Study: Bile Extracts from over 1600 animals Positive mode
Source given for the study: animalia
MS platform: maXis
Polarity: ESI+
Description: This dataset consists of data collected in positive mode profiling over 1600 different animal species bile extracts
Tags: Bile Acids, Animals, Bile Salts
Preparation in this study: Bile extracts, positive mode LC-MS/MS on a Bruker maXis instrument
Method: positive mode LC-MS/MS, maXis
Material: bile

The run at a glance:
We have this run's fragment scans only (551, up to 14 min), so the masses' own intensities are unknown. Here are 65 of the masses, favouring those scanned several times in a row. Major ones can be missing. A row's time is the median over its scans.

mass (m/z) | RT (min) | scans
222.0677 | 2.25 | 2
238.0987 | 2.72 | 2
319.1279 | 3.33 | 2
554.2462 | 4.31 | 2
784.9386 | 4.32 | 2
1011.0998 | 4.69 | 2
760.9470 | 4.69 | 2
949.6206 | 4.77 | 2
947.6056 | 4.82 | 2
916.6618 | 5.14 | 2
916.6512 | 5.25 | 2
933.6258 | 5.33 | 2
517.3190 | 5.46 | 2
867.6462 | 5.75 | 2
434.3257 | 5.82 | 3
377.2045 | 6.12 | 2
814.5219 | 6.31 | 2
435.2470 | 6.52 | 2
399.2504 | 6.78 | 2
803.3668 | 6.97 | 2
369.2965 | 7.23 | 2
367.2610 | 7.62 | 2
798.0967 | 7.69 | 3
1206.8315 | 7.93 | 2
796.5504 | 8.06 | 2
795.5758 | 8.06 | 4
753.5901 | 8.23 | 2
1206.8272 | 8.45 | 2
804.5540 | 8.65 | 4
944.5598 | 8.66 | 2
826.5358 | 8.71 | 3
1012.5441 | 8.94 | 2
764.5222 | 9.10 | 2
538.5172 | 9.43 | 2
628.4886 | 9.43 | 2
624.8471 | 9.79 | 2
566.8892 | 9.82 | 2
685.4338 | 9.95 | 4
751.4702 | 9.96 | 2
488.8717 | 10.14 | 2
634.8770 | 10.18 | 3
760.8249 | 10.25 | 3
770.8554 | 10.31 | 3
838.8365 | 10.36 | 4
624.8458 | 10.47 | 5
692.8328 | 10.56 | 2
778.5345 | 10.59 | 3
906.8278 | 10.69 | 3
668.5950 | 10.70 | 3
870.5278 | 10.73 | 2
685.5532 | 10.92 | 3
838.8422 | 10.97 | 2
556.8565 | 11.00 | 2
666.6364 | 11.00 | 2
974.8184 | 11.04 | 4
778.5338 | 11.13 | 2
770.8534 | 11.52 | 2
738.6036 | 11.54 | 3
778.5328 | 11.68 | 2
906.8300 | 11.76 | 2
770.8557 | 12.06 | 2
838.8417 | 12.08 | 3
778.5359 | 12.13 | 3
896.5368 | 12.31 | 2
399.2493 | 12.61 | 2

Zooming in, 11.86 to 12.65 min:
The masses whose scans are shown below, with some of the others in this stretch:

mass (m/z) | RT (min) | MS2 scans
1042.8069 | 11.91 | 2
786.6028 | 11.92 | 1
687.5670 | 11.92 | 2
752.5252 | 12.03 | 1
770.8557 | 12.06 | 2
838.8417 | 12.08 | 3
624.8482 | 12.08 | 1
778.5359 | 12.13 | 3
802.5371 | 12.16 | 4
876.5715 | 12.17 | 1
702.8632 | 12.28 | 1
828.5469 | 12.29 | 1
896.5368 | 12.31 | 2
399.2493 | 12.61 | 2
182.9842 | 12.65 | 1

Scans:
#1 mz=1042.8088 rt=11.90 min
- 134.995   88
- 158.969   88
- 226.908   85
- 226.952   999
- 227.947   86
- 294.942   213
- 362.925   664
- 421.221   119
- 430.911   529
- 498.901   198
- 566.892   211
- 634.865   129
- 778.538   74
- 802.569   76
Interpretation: Probably not a sample metabolite as such: salt cluster ion, C15H11O26F6Na14+.

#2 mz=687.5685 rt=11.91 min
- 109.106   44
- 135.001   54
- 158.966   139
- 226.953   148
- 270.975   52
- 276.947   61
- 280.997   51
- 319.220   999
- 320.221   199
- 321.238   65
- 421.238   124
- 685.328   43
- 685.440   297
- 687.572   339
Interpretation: Best ion formula, uncertain: C45H76NaO3+. A better scan would help confirm this. Some main peaks are unassigned, so the spectrum may be mixed.

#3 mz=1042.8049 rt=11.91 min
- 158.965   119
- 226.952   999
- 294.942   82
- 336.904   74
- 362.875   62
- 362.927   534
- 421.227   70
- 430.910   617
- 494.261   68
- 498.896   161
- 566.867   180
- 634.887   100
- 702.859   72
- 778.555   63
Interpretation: Likely salt cluster ion.

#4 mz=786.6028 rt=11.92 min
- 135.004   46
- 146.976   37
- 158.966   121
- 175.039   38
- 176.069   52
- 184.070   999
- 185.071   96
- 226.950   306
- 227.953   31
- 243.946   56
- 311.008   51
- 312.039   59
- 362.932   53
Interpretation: Best ion formula, uncertain: C44H85NO8P+.

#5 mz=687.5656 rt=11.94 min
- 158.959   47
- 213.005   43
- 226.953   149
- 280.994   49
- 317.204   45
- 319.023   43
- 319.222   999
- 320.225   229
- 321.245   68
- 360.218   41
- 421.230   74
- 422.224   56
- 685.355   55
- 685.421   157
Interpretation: Probably CE 18:2;O, C45H76O3, as [M+Na]+. A better scan would help confirm this.
Peak assignments:
- 319.222: C18H32NaO3+

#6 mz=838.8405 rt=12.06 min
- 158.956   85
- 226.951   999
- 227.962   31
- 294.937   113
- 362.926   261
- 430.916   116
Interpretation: Likely salt cluster ion.

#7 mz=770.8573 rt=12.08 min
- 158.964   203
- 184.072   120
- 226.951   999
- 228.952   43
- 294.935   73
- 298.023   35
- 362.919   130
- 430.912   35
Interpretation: Probably not a sample metabolite as such: salt cluster ion, C11H7O18F6Na10+.

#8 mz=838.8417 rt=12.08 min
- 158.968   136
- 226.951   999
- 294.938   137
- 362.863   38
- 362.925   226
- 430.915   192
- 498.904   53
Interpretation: Likely salt cluster ion.

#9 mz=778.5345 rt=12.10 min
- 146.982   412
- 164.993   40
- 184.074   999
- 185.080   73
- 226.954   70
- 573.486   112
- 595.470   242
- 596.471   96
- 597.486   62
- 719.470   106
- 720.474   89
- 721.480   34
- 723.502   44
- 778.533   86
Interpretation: [M+H]+ of PC 36:6, C44H76NO8P.
Peak assignments:
- 778.533: C44H77NO8P+ (precursor)
- 573.486: C37H65O4+

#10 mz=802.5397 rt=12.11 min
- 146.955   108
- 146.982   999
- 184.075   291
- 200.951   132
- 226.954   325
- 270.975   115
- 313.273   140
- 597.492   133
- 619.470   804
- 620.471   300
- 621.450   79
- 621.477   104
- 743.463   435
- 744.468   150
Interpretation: Best ion formula, uncertain: C46H77NO8P+.
Peak assignments:
- 743.463: C43H68O8P+
- 313.273: C19H37O3+
- 184.075: C12H10NO+

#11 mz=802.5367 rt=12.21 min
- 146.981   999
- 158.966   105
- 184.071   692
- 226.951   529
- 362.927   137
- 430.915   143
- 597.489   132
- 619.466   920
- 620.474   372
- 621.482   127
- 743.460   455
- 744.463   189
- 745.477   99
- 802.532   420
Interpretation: Best ion formula, uncertain: C46H77NO8P+.
Peak assignments:
- 802.532: C46H77NO8P+ (precursor)
- 745.477: C43H70O8P+
- 743.460: C43H68O8P+
- 620.474: C37H67NO4P+
- 184.071: C5H15NO4P+

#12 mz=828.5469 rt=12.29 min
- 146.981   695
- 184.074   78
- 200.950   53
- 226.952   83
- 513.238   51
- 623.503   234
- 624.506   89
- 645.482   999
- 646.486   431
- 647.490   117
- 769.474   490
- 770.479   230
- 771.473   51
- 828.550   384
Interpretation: Ion formula C46H80NNaO8P+; adduct and structure open. Likely class: Glycerophospholipids.
Peak assignments:
- 828.550: C46H80NNaO8P+ (precursor)
- 769.474: C43H71NaO8P+
- 513.238: C27H39NaO6P+
- 146.981: C2H5NaO4P+

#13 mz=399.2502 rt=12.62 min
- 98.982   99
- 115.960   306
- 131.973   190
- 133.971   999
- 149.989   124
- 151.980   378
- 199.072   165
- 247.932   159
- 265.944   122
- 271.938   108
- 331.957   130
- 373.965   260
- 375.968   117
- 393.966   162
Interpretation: Best ion formula, uncertain: C18H40O7P+. Some main peaks are unassigned, so the spectrum may be mixed.

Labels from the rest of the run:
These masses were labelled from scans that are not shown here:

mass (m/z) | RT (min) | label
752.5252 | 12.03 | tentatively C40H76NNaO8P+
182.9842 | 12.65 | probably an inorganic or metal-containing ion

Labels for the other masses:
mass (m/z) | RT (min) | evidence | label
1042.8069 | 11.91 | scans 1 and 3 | probably a salt cluster ion
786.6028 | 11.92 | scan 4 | tentatively C44H85NO8P+
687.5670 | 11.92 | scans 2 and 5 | likely CE 18:2;O, C45H76O3 [M+Na]+
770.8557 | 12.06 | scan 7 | probably a salt cluster ion
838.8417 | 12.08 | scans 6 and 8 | probably a salt cluster ion
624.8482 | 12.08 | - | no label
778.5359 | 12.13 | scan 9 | PC 36:6, C44H76NO8P [M+H]+
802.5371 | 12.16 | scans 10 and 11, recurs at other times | tentatively C46H77NO8P+ (perhaps background, or a peak's tail)
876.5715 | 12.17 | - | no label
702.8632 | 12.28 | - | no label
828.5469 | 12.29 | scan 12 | C46H80NNaO8P+
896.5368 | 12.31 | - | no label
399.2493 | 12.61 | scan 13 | tentatively C18H40O7P+ (the spectrum may be mixed)